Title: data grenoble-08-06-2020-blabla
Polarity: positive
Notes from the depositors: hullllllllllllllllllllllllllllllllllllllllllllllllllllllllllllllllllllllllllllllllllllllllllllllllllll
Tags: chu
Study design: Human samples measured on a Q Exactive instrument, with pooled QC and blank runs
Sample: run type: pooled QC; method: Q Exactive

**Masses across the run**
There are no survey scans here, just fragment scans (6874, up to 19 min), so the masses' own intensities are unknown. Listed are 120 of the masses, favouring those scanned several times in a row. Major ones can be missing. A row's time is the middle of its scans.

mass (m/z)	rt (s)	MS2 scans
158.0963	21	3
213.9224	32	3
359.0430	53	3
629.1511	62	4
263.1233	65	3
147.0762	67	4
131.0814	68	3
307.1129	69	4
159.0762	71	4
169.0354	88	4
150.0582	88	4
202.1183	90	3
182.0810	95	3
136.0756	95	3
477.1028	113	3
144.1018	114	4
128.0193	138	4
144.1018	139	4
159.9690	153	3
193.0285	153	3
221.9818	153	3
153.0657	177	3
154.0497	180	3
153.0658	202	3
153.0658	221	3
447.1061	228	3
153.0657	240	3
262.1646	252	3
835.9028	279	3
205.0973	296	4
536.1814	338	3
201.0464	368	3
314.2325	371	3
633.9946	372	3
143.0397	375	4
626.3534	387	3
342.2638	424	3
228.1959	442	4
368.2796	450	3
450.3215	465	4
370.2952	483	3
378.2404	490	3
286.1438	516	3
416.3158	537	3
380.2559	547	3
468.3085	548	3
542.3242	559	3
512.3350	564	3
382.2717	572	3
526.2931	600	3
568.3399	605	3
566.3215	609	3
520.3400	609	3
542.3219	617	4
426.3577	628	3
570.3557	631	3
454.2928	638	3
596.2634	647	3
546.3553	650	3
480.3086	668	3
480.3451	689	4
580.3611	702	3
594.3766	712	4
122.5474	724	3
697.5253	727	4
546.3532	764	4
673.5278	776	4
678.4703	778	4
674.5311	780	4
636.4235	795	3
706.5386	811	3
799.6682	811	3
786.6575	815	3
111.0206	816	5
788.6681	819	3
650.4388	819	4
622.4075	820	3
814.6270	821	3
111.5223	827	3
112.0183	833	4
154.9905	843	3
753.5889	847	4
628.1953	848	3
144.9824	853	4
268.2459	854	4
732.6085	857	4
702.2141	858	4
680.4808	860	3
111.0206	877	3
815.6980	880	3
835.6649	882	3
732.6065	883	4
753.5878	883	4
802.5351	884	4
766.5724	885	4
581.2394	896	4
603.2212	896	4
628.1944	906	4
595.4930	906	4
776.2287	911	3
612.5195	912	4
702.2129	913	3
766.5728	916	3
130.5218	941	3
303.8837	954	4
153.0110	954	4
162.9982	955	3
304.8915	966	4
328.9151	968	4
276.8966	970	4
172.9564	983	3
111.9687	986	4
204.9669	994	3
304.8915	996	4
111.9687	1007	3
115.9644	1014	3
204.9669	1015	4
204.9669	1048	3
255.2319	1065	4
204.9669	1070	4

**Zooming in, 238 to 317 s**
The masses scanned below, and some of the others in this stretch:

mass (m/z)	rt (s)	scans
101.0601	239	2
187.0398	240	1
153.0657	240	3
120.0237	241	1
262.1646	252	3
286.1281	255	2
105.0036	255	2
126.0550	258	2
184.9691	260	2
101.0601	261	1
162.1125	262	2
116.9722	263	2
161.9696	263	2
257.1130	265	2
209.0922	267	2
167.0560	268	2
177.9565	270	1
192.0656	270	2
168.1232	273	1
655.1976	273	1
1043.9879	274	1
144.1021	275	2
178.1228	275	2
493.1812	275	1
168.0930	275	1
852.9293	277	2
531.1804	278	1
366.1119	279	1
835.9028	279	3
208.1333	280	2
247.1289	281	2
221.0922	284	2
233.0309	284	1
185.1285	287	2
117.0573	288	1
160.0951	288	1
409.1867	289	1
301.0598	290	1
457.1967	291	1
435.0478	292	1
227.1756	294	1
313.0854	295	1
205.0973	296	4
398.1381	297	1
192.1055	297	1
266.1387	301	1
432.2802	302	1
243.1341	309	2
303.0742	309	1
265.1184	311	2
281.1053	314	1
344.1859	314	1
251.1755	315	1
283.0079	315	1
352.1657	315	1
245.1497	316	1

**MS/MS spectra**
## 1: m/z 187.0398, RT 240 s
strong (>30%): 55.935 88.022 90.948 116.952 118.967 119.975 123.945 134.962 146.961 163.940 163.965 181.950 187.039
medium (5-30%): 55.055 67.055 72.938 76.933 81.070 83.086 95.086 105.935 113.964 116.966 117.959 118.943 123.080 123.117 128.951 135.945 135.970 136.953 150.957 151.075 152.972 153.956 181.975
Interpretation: Likely inorganic or metal-containing ion. Confidence 0.80.

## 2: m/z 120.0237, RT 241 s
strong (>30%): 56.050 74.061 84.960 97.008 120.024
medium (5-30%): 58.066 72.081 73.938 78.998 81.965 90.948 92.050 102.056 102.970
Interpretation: Small ions: 56.050 C3H6N+. No confident formula. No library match.

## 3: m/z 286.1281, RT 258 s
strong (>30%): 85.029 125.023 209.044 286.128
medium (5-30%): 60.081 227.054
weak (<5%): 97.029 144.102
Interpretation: Neutral losses: C3H9N to 227.054. Small ions: 85.029 C4H5O2+, 60.081 C3H10N+. Possible markers: 85.029 (the acylcarnitine marker). No confident formula. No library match.

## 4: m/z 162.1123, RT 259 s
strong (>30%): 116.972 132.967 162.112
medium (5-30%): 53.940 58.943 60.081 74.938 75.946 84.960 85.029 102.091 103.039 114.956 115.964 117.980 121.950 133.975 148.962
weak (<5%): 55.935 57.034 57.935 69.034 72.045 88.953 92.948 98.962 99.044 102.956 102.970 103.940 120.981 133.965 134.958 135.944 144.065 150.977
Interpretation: Ion formula C7H16NO3+; adduct and structure open. Some main peaks are unassigned, so the spectrum may be mixed.

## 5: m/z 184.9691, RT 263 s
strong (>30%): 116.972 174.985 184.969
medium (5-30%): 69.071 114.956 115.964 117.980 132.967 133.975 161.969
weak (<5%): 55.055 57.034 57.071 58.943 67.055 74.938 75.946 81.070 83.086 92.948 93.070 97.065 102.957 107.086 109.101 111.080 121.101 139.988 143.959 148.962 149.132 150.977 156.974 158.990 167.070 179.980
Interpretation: Likely inorganic or metal-containing ion. Confidence 0.80.

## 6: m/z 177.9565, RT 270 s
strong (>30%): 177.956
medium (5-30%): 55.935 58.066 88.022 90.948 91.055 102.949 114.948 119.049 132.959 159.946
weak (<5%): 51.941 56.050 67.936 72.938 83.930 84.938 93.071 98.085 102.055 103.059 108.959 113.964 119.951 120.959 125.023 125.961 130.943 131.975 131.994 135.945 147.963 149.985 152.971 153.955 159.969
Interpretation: Likely inorganic or metal-containing ion. Confidence 0.80.

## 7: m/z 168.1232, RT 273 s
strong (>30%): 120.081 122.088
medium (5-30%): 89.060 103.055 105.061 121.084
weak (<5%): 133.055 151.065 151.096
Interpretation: Ion formula C6H18NO4+; adduct and structure open. A better scan would help confirm this. Some main peaks are unassigned, so the spectrum may be mixed.

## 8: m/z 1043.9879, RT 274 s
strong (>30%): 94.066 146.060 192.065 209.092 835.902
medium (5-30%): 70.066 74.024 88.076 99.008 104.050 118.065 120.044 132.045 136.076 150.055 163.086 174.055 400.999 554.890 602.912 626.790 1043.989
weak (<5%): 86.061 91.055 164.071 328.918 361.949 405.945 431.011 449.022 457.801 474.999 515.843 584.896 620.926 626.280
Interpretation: Small ions: 118.065 C8H8N+, 104.050 C7H6N+, 99.008 C4H3O3+, 94.066 C6H8N+, 88.076 C4H10NO+, 74.024 C2H4NO2+, 70.066 C4H8N+. No confident formula. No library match.

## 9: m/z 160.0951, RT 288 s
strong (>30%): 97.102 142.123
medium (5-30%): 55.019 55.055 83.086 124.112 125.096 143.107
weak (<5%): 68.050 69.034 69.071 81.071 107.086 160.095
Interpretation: Ion formula C10H11N2+; adduct and structure open. The selected precursor is its M+1 isotope peak.

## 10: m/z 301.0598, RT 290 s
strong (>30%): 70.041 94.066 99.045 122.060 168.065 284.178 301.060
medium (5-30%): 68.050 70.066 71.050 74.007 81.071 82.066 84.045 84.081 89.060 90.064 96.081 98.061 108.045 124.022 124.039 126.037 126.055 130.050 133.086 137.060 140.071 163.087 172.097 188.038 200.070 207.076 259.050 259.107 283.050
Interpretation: [M+H]+ of C10H12N4O5S; best candidate, uncertain: Tazobactam, CC1(Cn2ccnn2)C(C(=O)O)N2C(=O)CC2S1(=O)=O. Confidence 0.66. Class: Carboxylic acids and derivatives.
Annotated peaks:
301.060 precursor
283.050 C10H11N4O4S+ loss of H2O
259.050 C8H11N4O4S+ loss of C2H2O
207.076 C10H11N2O3+ loss of H2N2O2S
200.070 C10H8N4O+•
188.038 C7H10NO3S+ loss of C3H3N3O2
168.065 C8H10NO3+ loss of C2H3N3O2S
163.087 C9H11N2O+ loss of CH2N2O4S
140.071 C7H10NO2+ loss of C3H3N3O3S
137.060 C8H9O2+ loss of C2H4N4O3S
130.050 C5H8NO3+ loss of C5H5N3O2S
126.055 C6H8NO2+ loss of C4H5N3O3S
126.037 C6H8NS+ loss of C4H5N3O5
124.039 C6H6NO2+ loss of C4H7N3O3S
124.022 C6H6NS+ loss of C4H7N3O5
122.060 C7H8NO+ loss of C3H5N3O4S
108.045 C6H6NO+ loss of C4H7N3O4S
99.045 C5H7O2+
98.061 C5H8NO+
96.081 C6H10N+
94.066 C6H8N+
89.060 C4H9O2+
84.081 C5H10N+
84.045 C4H6NO+
82.066 C5H8N+
81.071 C6H9+
74.007 C2H4NS+
71.050 C4H7O+
70.066 C4H8N+
68.050 C4H6N+
Chance of each structure for C10H12N4O5S [M+H]+:
Tazobactam, CC1(Cn2ccnn2)C(C(=O)O)N2C(=O)CC2S1(=O)=O: 0.66
CC1C(=O)N2C(C(=O)O)C(C)(n3ccnn3)S(=O)(=O)C12: 0.09
CC(C1C(C(=O)O)N2C(=O)CC2S1(=O)=O)n1ccnn1: 0.06
CC1(n2ccnn2)CS(=O)(=O)C2CC(=O)N2C1C(=O)O: 0.05
none of these: 0.14

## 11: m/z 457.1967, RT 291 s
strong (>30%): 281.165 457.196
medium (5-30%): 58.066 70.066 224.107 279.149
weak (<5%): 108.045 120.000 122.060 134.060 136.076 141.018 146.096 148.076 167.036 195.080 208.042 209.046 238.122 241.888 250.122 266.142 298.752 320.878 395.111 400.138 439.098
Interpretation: Likely formula C24H28N2O7 ([M+H]+, ion C24H29N2O7+).

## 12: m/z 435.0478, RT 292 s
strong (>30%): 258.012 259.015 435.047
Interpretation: Ion formula probably C16H16N2NaO9S+. This ion alone may not settle the call. Confidence 0.67.

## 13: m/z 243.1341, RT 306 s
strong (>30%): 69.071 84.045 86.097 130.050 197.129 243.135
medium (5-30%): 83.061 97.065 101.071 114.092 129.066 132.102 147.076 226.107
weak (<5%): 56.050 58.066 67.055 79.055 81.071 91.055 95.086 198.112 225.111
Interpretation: Likely formula C11H18N2O4 ([M+H]+, ion C11H19N2O4+). Confidence 0.71. Class: Carboxylic acids and derivatives.
Annotated peaks:
243.135 precursor
226.107 C11H16NO4+ loss of NH3
197.129 C10H17N2O2+ loss of CH2O2
147.076 C5H11N2O3+ loss of C6H8O
132.102 C6H14NO2+ loss of C5H5NO2
130.050 C5H8NO3+ loss of C6H11NO
129.066 C5H9N2O2+ loss of C6H10O2
114.092 C6H12NO+ loss of C5H7NO3
101.071 C4H9N2O+ loss of C7H10O3
97.065 C6H9O+ loss of C5H10N2O3
86.097 C5H12N+ loss of C6H7NO4
84.045 C4H6NO+ loss of C7H13NO3
83.061 C4H7N2+ loss of C7H12O4
69.071 C5H9+ loss of C6H10N2O4

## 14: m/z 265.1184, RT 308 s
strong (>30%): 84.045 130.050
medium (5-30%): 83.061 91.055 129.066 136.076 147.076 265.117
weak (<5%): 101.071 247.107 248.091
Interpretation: Phenylacetylglutamine, C13H16N2O4, [M+H]+, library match (level 2). SMILES N=C(O)CCC(N=C(O)Cc1ccccc1)C(=O)O. Compound class: Carboxylic acids and derivatives.
Annotated peaks:
265.117 precursor
147.076 C5H11N2O3+ loss of C8H6O
136.076 C8H10NO+ loss of C5H7NO3
130.050 C5H8NO3+ loss of C8H9NO
129.066 C5H9N2O2+ loss of C8H8O2
101.071 C4H9N2O+ loss of C9H8O3
91.055 C7H7+ benzyl/tropylium
84.045 C4H6NO+ loss of C9H11NO3
83.061 C4H7N2+ loss of C9H10O4

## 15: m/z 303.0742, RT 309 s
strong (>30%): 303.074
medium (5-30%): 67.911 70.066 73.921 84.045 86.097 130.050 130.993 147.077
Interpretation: Elutes with scan 14, and the two masses fit one molecule, C13H16N2O4, as [M+H]+ there and [M+K]+ here. So this ion is probably C13H16KN2O4+.
Annotated peaks:
303.074 precursor
147.077 C5H11N2O3+ loss of C8H5KO
130.050 C5H8NO3+ loss of C8H8KNO
86.097 C5H12N+
84.045 C4H6NO+
70.066 C4H8N+

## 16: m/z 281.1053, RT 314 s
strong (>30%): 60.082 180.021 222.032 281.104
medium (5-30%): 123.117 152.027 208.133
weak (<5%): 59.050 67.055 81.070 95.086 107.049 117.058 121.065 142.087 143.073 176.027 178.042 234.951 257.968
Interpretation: Likely formula C14H18ClN2O2 ([M]+, ion C14H18ClN2O2+). Confidence 0.82.
Annotated peaks:
281.104 precursor
222.032 C11H9ClNO2+ loss of C3H9N
180.021 C9H7ClNO+ loss of C5H11NO
152.027 C8H7ClN+ loss of C6H11NO2
123.117 C9H15+ loss of C5H3ClN2O2
121.065 C8H9O+ loss of C6H9ClN2O
107.049 C7H7O+ loss of C7H11ClN2O
81.070 C6H9+
60.082 C3H10N+
Chance of each structure for C14H18ClN2O2 [M]+:
C[N+](C)(C)C(Cc1c[nH]c2ccc(Cl)cc12)C(=O)O (in silico): 0.07
C[N+](C)(C)C(Cc1c[nH]c2c(Cl)cccc12)C(=O)O (in silico): 0.05
none of these: 0.88

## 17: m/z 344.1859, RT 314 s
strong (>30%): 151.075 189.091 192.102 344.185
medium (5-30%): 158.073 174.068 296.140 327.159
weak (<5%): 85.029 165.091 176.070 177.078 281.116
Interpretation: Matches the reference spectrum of Tetrahydropapaverine. Formula C20H25NO4, ion [M+H]+, structure COc1ccc(CC2NCCc3cc(OC)c(OC)cc32)cc1OC. Compound class: Isoquinolines and derivatives.
Annotated peaks:
344.185 precursor
192.102 C11H14NO2+ loss of C9H12O2
189.091 C12H13O2+ loss of C8H13NO2
174.068 C11H10O2+•
165.091 C10H13O2+ loss of C10H13NO2
151.075 C9H11O2+ loss of C11H15NO2

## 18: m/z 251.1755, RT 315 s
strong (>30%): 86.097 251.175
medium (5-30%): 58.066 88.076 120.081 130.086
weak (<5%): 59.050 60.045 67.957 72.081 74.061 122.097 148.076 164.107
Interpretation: Neutral formula C14H22N2O2 ([M+H]+); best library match Lidocaine-N-Oxide, SMILES CC[N+]([O-])(CC)CC(=O)Nc1c(C)cccc1C. Class: Organic acids and derivatives > Carboxylic acids and derivatives.
Annotated peaks:
251.175 precursor
164.107 C10H14NO+ loss of C4H9NO
148.076 C9H10NO+ loss of C5H13NO
130.086 C6H12NO2+ loss of C8H11N
122.097 C8H12N+ loss of C6H11NO2
120.081 C8H10N+ loss of C6H13NO2
88.076 C4H10NO+ loss of C10H13NO
86.097 C5H12N+ loss of C9H11NO2
74.061 C3H8NO+ loss of C11H15NO
72.081 C4H10N+ loss of C10H13NO2
60.045 C2H6NO+ loss of C12H17NO
58.066 C3H8N+ loss of C11H15NO2

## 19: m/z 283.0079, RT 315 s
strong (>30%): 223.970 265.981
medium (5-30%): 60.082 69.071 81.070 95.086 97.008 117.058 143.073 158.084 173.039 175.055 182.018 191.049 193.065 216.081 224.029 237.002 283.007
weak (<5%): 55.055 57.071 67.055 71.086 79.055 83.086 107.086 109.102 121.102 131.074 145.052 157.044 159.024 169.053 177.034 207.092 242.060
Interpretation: Likely formula C11H11BrN2O2 ([M+H]+, ion C11H12BrN2O2+). Confidence 0.96. Class: Indoles and derivatives.
Annotated peaks:
283.007 precursor
265.981 C11H9BrNO2+ loss of NH3
223.970 C9H7BrNO+ loss of C2H5NO
143.073 C10H9N+•
117.058 C8H7N+•
95.086 C7H11+ loss of C4HBrN2O2
81.070 C6H9+
69.071 C5H9+
57.071 C4H9+
55.055 C4H7+
Chance of each structure for C11H11BrN2O2 [M+H]+:
5-Bromo-tryptophan, NC(Cc1c[nH]c2ccc(Br)cc12)C(=O)O: 0.46
2-amino-3-(6-bromo-1H-indol-3-yl)propanoic acid, NC(Cc1c[nH]c2cc(Br)ccc12)C(=O)O: 0.09
none of these: 0.45

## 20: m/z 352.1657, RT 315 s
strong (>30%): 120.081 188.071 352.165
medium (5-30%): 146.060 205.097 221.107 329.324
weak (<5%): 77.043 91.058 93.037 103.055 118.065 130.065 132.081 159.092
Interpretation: Neutral formula C20H21N3O3 ([M+H]+); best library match H-phe-trp-oh, SMILES [nH]1cc(CC(NC(=O)C(N)Cc2ccccc2)C(=O)O)c2ccccc12. Belongs to Carboxylic acids and derivatives.
Annotated peaks:
352.165 precursor
205.097 C11H13N2O2+ loss of C9H9NO
188.071 C11H10NO2+ loss of C9H12N2O
159.092 C10H11N2+ tryptophan immonium
146.060 C9H8NO+
130.065 C9H8N+ indolylmethyl (quinolinium)
120.081 C8H10N+ phenylalanine immonium
103.055 C8H7+

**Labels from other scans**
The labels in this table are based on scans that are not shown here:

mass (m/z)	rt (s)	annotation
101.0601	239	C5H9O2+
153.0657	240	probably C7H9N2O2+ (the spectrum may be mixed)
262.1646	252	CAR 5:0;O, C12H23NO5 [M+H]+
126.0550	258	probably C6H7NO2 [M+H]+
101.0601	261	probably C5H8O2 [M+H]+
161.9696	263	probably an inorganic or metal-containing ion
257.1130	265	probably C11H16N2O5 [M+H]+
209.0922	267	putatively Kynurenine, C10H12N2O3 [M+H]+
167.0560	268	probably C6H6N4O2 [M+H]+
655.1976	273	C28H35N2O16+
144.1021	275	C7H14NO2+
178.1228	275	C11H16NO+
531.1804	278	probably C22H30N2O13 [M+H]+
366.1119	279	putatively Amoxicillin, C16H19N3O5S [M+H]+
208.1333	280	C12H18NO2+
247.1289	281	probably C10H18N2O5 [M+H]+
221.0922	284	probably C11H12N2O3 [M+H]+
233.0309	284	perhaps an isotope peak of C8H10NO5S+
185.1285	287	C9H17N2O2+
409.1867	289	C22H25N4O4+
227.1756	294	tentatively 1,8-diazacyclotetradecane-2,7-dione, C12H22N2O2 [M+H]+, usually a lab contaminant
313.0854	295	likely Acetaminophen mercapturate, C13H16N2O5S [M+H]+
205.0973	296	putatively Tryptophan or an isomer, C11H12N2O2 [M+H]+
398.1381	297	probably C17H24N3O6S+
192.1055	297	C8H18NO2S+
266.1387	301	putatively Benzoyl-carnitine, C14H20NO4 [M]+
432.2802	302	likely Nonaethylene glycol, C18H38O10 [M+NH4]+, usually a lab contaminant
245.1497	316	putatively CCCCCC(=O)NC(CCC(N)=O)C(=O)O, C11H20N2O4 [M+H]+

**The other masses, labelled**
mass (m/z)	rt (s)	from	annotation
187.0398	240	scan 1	probably an inorganic or metal-containing ion
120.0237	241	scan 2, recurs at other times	no label (perhaps background, or a peak's tail)
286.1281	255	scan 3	no label
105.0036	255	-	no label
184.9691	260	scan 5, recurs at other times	probably an inorganic or metal-containing ion (perhaps background, or a peak's tail)
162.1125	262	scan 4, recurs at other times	probably C7H16NO3+ (the spectrum may be mixed) (perhaps background, or a peak's tail)
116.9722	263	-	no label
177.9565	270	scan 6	probably an inorganic or metal-containing ion
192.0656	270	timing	probably [M+H-NH3]+ of the molecule that gives 209.0922 (putatively Kynurenine)
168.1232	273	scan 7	probably C6H18NO4+ (the spectrum may be mixed)
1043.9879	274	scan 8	no label
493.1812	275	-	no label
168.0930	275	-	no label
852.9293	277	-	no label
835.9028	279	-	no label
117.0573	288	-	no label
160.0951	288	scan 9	perhaps an isotope peak of C10H11N2+
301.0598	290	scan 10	tentatively Tazobactam, C10H12N4O5S [M+H]+
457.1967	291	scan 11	probably C24H28N2O7 [M+H]+
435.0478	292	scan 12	tentatively C16H16N2NaO9S+
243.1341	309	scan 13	probably C11H18N2O4 [M+H]+
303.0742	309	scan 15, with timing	probably [M+K]+ of the molecule that gives 265.1184 (putatively Phenylacetylglutamine)
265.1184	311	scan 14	putatively Phenylacetylglutamine, C13H16N2O4 [M+H]+
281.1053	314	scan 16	probably C14H18ClN2O2 [M]+
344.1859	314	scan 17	putatively Tetrahydropapaverine, C20H25NO4 [M+H]+
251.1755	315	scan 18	putatively Lidocaine-N-Oxide, C14H22N2O2 [M+H]+
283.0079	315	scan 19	probably C11H11BrN2O2 [M+H]+
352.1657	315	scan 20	putatively H-phe-trp-oh, C20H21N3O3 [M+H]+

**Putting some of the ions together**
- At 267 s, 2 masses probably come from one molecule, putatively Kynurenine (C10H12N2O3): 209.0922 [M+H]+ and 192.0656 [M+H-NH3]+.
- At 311 s, 2 masses probably come from one molecule, putatively Phenylacetylglutamine (C13H16N2O4): 265.1184 [M+H]+ and 303.0742 [M+K]+.